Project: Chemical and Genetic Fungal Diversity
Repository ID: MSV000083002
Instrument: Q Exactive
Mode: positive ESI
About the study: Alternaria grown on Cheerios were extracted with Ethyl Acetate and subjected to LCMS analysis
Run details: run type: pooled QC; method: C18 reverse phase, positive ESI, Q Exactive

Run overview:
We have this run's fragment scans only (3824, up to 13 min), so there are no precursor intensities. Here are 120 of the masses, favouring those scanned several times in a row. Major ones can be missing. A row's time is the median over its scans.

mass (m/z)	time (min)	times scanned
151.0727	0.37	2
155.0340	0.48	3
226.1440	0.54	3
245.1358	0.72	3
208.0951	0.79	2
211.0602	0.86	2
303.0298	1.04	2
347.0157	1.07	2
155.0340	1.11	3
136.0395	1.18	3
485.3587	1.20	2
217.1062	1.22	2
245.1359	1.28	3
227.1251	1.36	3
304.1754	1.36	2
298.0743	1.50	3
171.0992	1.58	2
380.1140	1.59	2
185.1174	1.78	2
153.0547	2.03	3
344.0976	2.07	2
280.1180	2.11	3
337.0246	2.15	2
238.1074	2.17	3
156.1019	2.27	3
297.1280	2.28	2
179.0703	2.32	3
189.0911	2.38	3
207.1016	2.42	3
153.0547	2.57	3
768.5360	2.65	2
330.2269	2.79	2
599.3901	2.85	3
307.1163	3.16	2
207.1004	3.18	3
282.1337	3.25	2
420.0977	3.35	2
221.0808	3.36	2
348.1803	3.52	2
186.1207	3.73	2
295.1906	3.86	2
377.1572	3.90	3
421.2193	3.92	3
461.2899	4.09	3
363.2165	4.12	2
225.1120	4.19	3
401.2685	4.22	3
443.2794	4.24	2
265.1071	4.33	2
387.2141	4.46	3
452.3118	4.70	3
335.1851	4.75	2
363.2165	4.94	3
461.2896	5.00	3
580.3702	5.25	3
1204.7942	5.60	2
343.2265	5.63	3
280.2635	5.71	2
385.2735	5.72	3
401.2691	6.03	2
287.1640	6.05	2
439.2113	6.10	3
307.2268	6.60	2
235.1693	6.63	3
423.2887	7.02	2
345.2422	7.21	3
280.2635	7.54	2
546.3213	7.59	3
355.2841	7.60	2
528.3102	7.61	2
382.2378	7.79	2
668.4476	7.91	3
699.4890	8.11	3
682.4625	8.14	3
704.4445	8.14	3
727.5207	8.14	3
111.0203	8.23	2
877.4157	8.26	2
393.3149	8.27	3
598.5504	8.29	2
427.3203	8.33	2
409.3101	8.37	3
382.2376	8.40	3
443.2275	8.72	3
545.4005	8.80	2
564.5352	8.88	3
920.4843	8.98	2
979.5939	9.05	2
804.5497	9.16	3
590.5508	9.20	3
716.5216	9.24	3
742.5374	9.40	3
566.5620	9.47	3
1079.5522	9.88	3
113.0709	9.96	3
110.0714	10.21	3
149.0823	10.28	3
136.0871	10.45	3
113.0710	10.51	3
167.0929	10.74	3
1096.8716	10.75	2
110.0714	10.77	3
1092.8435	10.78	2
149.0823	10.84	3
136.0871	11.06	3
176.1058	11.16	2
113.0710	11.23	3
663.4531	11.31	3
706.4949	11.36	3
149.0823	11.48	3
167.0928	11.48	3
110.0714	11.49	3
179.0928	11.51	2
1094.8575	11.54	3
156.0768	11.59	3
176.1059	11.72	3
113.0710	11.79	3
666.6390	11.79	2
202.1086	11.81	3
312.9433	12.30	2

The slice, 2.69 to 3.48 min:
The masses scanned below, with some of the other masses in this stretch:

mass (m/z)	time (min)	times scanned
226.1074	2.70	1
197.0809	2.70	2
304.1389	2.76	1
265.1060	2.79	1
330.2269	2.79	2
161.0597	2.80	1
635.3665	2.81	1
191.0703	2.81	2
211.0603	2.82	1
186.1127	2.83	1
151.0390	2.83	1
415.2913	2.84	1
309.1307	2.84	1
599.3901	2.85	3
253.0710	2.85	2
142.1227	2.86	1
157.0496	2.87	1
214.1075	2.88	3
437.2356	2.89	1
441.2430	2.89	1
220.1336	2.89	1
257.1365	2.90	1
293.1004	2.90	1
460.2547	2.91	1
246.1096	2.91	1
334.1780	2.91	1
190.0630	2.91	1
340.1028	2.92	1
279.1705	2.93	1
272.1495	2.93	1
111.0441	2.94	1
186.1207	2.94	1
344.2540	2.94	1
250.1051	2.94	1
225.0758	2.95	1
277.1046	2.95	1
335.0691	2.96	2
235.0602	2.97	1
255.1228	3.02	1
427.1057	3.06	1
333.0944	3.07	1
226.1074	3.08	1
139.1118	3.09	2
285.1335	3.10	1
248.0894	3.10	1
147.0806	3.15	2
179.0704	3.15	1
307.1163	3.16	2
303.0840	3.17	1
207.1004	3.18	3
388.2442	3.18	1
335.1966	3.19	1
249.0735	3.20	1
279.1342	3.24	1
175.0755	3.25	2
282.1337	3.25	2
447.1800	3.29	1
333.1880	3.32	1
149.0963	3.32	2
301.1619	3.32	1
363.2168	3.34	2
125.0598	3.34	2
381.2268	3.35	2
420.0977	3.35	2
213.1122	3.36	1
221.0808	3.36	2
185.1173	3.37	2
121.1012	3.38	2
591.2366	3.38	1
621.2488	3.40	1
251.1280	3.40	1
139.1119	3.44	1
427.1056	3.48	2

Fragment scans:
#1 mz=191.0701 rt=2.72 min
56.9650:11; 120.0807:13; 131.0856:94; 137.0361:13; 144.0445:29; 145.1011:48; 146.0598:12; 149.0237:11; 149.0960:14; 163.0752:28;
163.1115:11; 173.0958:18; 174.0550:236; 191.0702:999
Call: Composition C11H11O3+; not identified further. This scan alone may not settle the call.

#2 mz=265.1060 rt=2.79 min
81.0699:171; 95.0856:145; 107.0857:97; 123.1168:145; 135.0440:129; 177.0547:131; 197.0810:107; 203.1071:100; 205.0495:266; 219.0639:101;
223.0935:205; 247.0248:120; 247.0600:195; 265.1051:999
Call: Losses from the precursor: C2H6O to 219.0639. Low-mass fragments fit 123.1168 C9H15+, 107.0857 C8H11+, 95.0856 C7H11+, 81.0699 C6H9+. No confident formula. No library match.

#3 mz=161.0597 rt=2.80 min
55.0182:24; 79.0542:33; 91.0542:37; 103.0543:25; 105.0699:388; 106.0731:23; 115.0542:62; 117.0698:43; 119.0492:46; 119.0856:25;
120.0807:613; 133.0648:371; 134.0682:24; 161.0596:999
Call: Losses from the precursor: CO to 133.0648, CH2O2 to 115.0542. Low-mass fragments fit 117.0698 C9H9+, 115.0542 C9H7+, 105.0699 C8H9+, 91.0542 C7H7+, 79.0542 C6H7+. No confident formula. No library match.

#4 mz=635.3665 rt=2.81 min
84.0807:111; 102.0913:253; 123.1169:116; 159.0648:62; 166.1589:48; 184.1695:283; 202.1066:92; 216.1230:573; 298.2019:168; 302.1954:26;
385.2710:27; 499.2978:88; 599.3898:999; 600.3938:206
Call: Losses from the precursor: HCl to 599.3898. Low-mass fragments fit 123.1169 C9H15+, 102.0913 C5H12NO+, 84.0807 C5H10N+. No confident formula. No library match.

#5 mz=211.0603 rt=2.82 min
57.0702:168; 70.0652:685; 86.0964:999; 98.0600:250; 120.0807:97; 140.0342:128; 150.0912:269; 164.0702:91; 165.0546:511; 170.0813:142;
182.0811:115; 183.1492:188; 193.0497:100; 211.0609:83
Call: Losses from the precursor: CH2O2 to 165.0546. Low-mass fragments fit 140.0342 C6H6NO3+, 57.0702 C4H9+. No confident formula. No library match.

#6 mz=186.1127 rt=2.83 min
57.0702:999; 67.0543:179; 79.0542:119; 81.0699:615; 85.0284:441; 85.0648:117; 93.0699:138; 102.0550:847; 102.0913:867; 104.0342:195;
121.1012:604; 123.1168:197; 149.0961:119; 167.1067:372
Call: Ion C9H16NO3+, likely [M+H]+ of C9H15NO3; structure open. Estimated probability 0.82.
Peak assignments:
  m/z 57.0702 C4H9+
  m/z 67.0543 C5H7+
  m/z 79.0542 C6H7+
  m/z 81.0699 C6H9+
  m/z 85.0284 C4H5O2+
  m/z 85.0648 C5H9O+
  m/z 93.0699 C7H9+ (loss of C2H7NO3)
  m/z 102.0550 C4H8NO2+ (loss of C5H8O)
  m/z 102.0913 C5H12NO+ (loss of C4H4O2)
  m/z 104.0342 C3H6NO3+ (loss of C6H10)
Structure candidates for C9H15NO3 [M+H]+, most likely first:
  7% CC(=O)CC(=O)NC(=O)CC(C)C (in silico)
  6% 2-methyl-N-(3-oxobutanoyl)butanamide, CCC(C)C(=O)NC(=O)CC(C)=O
  4% N-(3-oxobutanoyl)pentanamide, CCCCC(=O)NC(=O)CC(C)=O
  83% not listed

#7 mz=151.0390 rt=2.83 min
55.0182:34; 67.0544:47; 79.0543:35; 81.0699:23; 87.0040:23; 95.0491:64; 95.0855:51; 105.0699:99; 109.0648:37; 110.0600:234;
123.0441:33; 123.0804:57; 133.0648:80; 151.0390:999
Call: Composition C8H7O3+; not identified further. Another ion of the same compound would help confirm this.

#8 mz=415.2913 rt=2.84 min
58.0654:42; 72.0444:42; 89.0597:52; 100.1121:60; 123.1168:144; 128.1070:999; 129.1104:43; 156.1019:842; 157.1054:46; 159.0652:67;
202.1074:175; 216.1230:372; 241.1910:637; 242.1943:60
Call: Ranked ion formulas (unconfirmed): C20H39N4O5+ 0.56. The first would be C20H38N4O5 as [M+H]+. Under C20H39N4O5+: assigned ions: 241.1910 C13H25N2O2+, 216.1230 C10H18NO4+, 202.1074 C9H16NO4+, 159.0652 C7H11O4+, 156.1019 C8H14NO2+, 128.1070 C7H14NO+, 123.1168 C9H15+, 100.1121 C6H14N+, 72.0444 C3H6NO+, 58.0654 C3H8N+. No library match.

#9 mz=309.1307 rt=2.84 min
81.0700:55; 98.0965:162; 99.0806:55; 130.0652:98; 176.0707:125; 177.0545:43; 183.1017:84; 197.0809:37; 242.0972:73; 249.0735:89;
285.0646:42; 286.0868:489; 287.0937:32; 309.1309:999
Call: Tentative composition C14H22NaO6+. Another ion of the same compound would help confirm this.

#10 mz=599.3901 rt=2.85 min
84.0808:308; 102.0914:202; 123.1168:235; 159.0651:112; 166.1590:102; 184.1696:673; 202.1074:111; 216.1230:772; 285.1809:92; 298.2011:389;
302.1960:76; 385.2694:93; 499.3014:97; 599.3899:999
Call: Tentative composition C31H55N2O9+. Estimated probability 0.67.
Peak assignments:
  m/z 84.0808 C5H10N+
  m/z 102.0914 C5H12NO+
  m/z 123.1168 C9H15+
  m/z 159.0651 C7H11O4+
  m/z 166.1590 C11H20N+
  m/z 184.1696 C11H22NO+
  m/z 202.1074 C9H16NO4+
  m/z 216.1230 C10H18NO4+
  m/z 285.1809 C14H25N2O4+
  m/z 298.2011 C16H28NO4+
  m/z 302.1960 C15H28NO5+
  m/z 385.2694 C20H37N2O5+
  m/z 499.3014 C25H43N2O8+
  m/z 599.3899 C31H55N2O9+ (precursor)

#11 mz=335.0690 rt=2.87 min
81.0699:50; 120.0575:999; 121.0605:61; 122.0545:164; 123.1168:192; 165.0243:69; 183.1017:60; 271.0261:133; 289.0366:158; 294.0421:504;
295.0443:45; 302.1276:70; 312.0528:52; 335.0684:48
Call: Low-mass fragments fit 123.1168 C9H15+, 81.0699 C6H9+. No confident formula. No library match.

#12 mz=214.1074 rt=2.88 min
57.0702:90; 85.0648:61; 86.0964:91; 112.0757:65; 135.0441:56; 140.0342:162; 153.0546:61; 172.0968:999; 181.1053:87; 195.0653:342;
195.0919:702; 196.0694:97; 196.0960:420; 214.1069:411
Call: Tentative composition C10H16NO4+. Estimated probability 0.81.
Peak assignments:
  m/z 57.0702 C4H9+
  m/z 85.0648 C5H9O+
  m/z 86.0964 C5H12N+
  m/z 112.0757 C6H10NO+
  m/z 135.0441 C8H7O2+
  m/z 140.0342 C6H6NO3+ (loss of C4H10O)
  m/z 153.0546 C8H9O3+ (loss of C2H7NO)
  m/z 172.0968 C8H14NO3+ (loss of C2H2O)
  m/z 196.0960 C10H14NO3+ (loss of H2O)
  m/z 214.1069 C10H16NO4+ (precursor)

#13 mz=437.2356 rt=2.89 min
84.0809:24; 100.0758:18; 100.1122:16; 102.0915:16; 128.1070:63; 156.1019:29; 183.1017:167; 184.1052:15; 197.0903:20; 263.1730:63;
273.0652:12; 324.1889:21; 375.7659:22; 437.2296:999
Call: Low-mass fragments fit 156.1019 C8H14NO2+, 128.1070 C7H14NO+, 102.0915 C5H12NO+, 100.1122 C6H14N+, 100.0758 C5H10NO+, 84.0809 C5H10N+. No confident formula. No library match.

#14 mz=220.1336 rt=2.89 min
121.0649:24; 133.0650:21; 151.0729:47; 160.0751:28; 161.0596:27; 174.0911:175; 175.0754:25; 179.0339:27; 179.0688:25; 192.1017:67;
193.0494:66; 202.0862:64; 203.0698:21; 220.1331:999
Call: Tentative composition C13H18NO2+. Estimated probability 0.59.
Peak assignments:
  m/z 121.0649 C8H9O+ (loss of C5H9NO)
  m/z 133.0650 C9H9O+ (loss of C4H9NO)
  m/z 160.0751 C10H10NO+ (loss of C3H8O)
  m/z 161.0596 C10H9O2+ (loss of C3H9N)
  m/z 174.0911 C11H12NO+ (loss of C2H6O)
  m/z 175.0754 C11H11O2+ (loss of C2H7N)
  m/z 192.1017 C11H14NO2+ (loss of C2H4)
  m/z 220.1331 C13H18NO2+ (precursor)

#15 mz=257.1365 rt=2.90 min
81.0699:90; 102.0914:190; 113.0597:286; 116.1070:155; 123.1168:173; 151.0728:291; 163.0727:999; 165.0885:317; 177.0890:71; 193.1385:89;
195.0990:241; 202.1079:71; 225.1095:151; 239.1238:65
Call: Losses from the precursor: CH4O to 225.1095. Low-mass fragments fit 123.1168 C9H15+, 116.1070 C6H14NO+, 113.0597 C6H9O2+, 102.0914 C5H12NO+, 81.0699 C6H9+. No confident formula. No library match.

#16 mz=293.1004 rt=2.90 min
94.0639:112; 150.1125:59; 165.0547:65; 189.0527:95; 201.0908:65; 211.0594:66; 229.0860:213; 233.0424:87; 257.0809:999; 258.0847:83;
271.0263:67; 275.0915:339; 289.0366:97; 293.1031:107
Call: Likely Altenuene, COc1cc(O)c2c(c1)C1=CC(O)C(O)CC1(C)OC2=O (C15H16O6, [M+H]+). Estimated probability 0.88.
Peak assignments:
  m/z 165.0547 C9H9O3+
  m/z 201.0908 C13H13O2+ (loss of C2H4O4)
  m/z 211.0594 C10H11O5+ (loss of C5H6O)
  m/z 229.0860 C14H13O3+ (loss of CH2O2 + H2O)
  m/z 257.0809 C15H13O4+ (loss of 2 H2O)
  m/z 275.0915 C15H15O5+ (loss of H2O)
  m/z 293.1031 C15H17O6+ (precursor)
Structure candidates for C15H16O6 [M+H]+, most likely first:
  88% Altenuene, COc1cc(O)c2c(c1)C1=CC(O)C(O)CC1(C)OC2=O
  12% not listed

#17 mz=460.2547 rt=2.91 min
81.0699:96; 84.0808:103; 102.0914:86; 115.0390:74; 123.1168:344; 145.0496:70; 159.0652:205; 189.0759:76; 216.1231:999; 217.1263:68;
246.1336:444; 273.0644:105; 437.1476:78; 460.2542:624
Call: Ion C22H38NO9+, likely [M+H]+ of C22H37NO9; structure open. Estimated probability 0.83.
Peak assignments:
  m/z 81.0699 C6H9+
  m/z 84.0808 C5H10N+
  m/z 102.0914 C5H12NO+
  m/z 115.0390 C5H7O3+
  m/z 123.1168 C9H15+
  m/z 145.0496 C6H9O4+
  m/z 159.0652 C7H11O4+
  m/z 189.0759 C8H13O5+
  m/z 216.1231 C10H18NO4+
  m/z 246.1336 C11H20NO5+
  m/z 460.2542 C22H38NO9+ (precursor)
Structure candidates for C22H37NO9 [M+H]+, most likely first:
  20% COC(=O)CCC(=O)OC1CC(C)(C)N(CCOC(=O)CCC(=O)OCCO)C(C)(C)C1 (in silico)
  80% not listed

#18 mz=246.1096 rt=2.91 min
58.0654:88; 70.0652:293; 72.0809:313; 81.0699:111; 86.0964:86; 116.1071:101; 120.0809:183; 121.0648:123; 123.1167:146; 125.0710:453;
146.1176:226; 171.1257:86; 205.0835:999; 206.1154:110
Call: Tentative composition C12H17NNaO3+. Another ion of the same compound would help confirm this. Estimated probability 0.78.
Peak assignments:
  m/z 58.0654 C3H8N+
  m/z 70.0652 C4H8N+
  m/z 72.0809 C4H10N+
  m/z 81.0699 C6H9+
  m/z 86.0964 C5H12N+
  m/z 116.1071 C6H14NO+
  m/z 120.0809 C8H10N+
  m/z 121.0648 C8H9O+
  m/z 123.1167 C9H15+
  m/z 205.0835 C10H14NaO3+ (loss of C2H3N)

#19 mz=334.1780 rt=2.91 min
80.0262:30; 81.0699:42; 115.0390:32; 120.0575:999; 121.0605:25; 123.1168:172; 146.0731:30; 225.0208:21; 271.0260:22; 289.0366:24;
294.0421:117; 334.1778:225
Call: Ion C16H29ClNO4+, likely [M+H]+ of C16H28ClNO4; structure open. Estimated probability 0.76.
Peak assignments:
  m/z 81.0699 C6H9+
  m/z 120.0575 C5H11ClN+
  m/z 123.1168 C9H15+
  m/z 334.1778 C16H29ClNO4+ (precursor)
Structure candidates for C16H28ClNO4 [M+H]+, most likely first:
  14% CC1(C)CC(OC(=O)CCCC(=O)O)CC(C)(C)N1CCCl (in silico)
  86% not listed

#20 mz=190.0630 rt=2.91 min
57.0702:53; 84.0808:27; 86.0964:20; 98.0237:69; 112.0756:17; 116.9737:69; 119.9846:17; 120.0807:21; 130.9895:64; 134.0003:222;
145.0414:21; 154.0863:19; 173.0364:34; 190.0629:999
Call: Ion C8H13ClNO2+, likely [M+H]+ of C8H12ClNO2; structure open. Estimated probability 0.86.
Peak assignments:
  m/z 57.0702 C4H9+
  m/z 84.0808 C5H10N+
  m/z 86.0964 C5H12N+
  m/z 98.0237 C4H4NO2+ (loss of C4H9Cl)
  m/z 112.0756 C6H10NO+ (loss of C2H3ClO)
  m/z 116.9737 C4H2ClO2+ (loss of C4H11N)
  m/z 119.9846 C3H3ClNO2+ (loss of C5H10)
  m/z 120.0807 C8H10N+
  m/z 130.9895 C5H4ClO2+ (loss of C3H9N)
  m/z 134.0003 C4H5ClNO2+ (loss of C4H8)
  m/z 145.0414 C7H10ClO+ (loss of CH3NO)
  m/z 154.0863 C8H12NO2+ (loss of HCl)
  m/z 173.0364 C8H10ClO2+ (loss of NH3)
  m/z 190.0629 C8H13ClNO2+ (precursor)

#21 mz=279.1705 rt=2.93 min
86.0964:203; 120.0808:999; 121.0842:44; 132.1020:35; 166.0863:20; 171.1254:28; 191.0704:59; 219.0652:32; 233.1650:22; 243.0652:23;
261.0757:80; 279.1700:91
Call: Tentatively H-Phe-Leu-OH, CC(C)CC(NC(=O)C(N)Cc1ccccc1)C(=O)O or a related isomer (C15H22N2O3, [M+H]+). Estimated probability 0.54. Likely class: Carboxylic acids and derivatives.
Peak assignments:
  m/z 86.0964 C5H12N+
  m/z 120.0808 C8H10N+
  m/z 191.0704 C11H11O3+ (loss of C4H12N2)
  m/z 279.1700 C15H23N2O3+ (precursor)

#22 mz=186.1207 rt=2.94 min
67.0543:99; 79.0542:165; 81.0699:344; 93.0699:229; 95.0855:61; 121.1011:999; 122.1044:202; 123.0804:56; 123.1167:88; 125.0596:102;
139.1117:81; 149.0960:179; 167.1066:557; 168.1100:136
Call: Ion C10H17O3+, likely [M+H]+ of C10H16O3; structure open. The selected precursor is its M+1 isotope peak. Estimated probability 0.88.

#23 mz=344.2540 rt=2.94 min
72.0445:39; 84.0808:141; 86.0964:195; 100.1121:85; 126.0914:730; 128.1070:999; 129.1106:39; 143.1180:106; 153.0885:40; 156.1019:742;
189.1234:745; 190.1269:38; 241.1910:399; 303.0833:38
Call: Tentative composition C17H34N3O4+. Estimated probability 0.51.
Peak assignments:
  m/z 84.0808 C5H10N+
  m/z 86.0964 C5H12N+
  m/z 100.1121 C6H14N+
  m/z 126.0914 C7H12NO+
  m/z 128.1070 C7H14NO+
  m/z 143.1180 C7H15N2O+
  m/z 156.1019 C8H14NO2+
  m/z 189.1234 C8H17N2O3+
  m/z 241.1910 C13H25N2O2+

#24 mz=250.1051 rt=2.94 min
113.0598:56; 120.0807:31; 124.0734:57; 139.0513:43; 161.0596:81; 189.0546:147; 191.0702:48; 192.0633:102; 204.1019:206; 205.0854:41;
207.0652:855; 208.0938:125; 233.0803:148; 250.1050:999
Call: Tentative composition C11H17NNaO4+. This scan alone may not settle the call.

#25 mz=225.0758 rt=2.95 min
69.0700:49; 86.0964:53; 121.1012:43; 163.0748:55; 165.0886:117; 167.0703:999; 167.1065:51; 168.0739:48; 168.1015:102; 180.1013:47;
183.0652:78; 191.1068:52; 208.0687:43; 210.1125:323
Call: Ion C11H13O5+, likely [M+H]+ of C11H12O5; structure open. Estimated probability 0.88.
Peak assignments:
  m/z 69.0700 C5H9+
  m/z 163.0748 C10H11O2+ (loss of CH2O3)
  m/z 167.0703 C9H11O3+ (loss of C2H2O2)
  m/z 183.0652 C9H11O4+ (loss of C2H2O)

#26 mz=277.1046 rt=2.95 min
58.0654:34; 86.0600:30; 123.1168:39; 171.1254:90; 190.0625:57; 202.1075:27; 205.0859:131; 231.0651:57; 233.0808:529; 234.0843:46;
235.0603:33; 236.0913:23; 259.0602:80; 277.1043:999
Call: Tentative composition C13H18NaO5+.

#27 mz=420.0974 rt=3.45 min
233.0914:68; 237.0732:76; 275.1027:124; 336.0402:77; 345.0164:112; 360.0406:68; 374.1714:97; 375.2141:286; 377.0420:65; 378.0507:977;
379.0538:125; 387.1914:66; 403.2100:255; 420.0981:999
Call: Losses from the precursor: C3H6 to 378.0507. No confident formula. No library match.

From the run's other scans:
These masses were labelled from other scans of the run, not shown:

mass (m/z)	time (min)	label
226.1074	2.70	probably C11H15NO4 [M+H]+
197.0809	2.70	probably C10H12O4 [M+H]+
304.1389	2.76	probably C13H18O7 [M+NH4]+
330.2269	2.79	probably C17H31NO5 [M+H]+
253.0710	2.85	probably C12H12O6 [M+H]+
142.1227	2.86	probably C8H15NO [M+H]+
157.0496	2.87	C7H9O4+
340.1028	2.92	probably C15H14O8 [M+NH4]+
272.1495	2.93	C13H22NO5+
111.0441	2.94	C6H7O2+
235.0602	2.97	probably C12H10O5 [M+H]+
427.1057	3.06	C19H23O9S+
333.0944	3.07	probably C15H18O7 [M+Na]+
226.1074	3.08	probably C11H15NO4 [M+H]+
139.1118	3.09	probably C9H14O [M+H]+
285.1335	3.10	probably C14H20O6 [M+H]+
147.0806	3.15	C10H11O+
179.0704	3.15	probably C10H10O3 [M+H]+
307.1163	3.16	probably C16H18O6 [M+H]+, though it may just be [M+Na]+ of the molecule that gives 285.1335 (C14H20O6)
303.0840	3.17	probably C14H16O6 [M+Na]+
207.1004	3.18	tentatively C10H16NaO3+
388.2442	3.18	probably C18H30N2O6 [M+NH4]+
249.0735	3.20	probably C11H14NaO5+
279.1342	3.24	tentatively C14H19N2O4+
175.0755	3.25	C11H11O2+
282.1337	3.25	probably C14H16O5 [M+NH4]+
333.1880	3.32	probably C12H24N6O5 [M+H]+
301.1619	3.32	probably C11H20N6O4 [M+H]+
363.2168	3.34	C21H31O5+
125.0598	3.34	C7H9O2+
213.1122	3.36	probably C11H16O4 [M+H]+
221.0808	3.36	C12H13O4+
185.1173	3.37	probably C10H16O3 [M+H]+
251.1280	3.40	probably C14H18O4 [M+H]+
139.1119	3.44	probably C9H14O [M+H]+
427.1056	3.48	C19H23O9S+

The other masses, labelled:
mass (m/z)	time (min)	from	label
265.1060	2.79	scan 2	unknown
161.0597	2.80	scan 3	unknown
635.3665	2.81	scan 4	unknown
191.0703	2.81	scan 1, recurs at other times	probably C11H11O3+ (perhaps background, or a peak's tail)
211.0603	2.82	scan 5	unknown
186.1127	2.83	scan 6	probably C9H15NO3 [M+H]+
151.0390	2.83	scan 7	probably C8H7O3+
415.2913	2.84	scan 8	unknown
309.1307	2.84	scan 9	tentatively C14H22NaO6+
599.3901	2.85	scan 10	tentatively C31H55N2O9+
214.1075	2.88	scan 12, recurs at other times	tentatively C10H16NO4+ (perhaps background, or a peak's tail)
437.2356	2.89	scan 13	unknown
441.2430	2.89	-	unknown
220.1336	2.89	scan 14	tentatively C13H18NO2+
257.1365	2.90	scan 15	unknown
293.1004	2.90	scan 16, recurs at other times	likely Altenuene, C15H16O6 [M+H]+ (perhaps background, or a peak's tail)
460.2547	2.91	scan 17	probably C22H37NO9 [M+H]+
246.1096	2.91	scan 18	tentatively C12H17NNaO3+
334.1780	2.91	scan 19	probably C16H28ClNO4 [M+H]+
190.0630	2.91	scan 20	probably C8H12ClNO2 [M+H]+
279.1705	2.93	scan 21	tentatively H-Phe-Leu-OH or an isomer, C15H22N2O3 [M+H]+
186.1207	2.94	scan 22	perhaps an isotope peak of C10H17O3+
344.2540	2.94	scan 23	tentatively C17H34N3O4+
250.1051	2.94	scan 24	tentatively C11H17NNaO4+
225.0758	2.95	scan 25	probably C11H12O5 [M+H]+
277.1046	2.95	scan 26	tentatively C13H18NaO5+
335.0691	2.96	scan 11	unknown
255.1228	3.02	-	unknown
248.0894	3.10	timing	probably [M+Na]+ of the molecule that gives 226.1074 (C11H15NO4)
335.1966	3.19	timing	probably [M+H-2H2O]+ of the molecule that gives 388.2442 (C18H30N2O6)
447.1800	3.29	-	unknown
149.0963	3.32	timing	probably [M+H-2H2O]+ of the molecule that gives 185.1173 (C10H16O3)
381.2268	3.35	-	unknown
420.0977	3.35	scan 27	unknown
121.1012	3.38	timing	probably [M+H-H2O]+ of the molecule that gives 139.1119 (C9H14O)
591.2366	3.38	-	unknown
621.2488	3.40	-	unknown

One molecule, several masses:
- At 3.08 min, 2 masses probably come from one molecule, C11H15NO4: 226.1074 [M+H]+ and 248.0894 [M+Na]+.
- At 3.18 min, 2 masses probably come from one molecule, C18H30N2O6: 388.2442 [M+NH4]+ and 335.1966 [M+H-2H2O]+.
- At 3.37 min, 2 masses probably come from one molecule, C10H16O3: 185.1173 [M+H]+ and 149.0963 [M+H-2H2O]+.
- At 3.44 min, 2 masses probably come from one molecule, C9H14O: 139.1119 [M+H]+ and 121.1012 [M+H-H2O]+.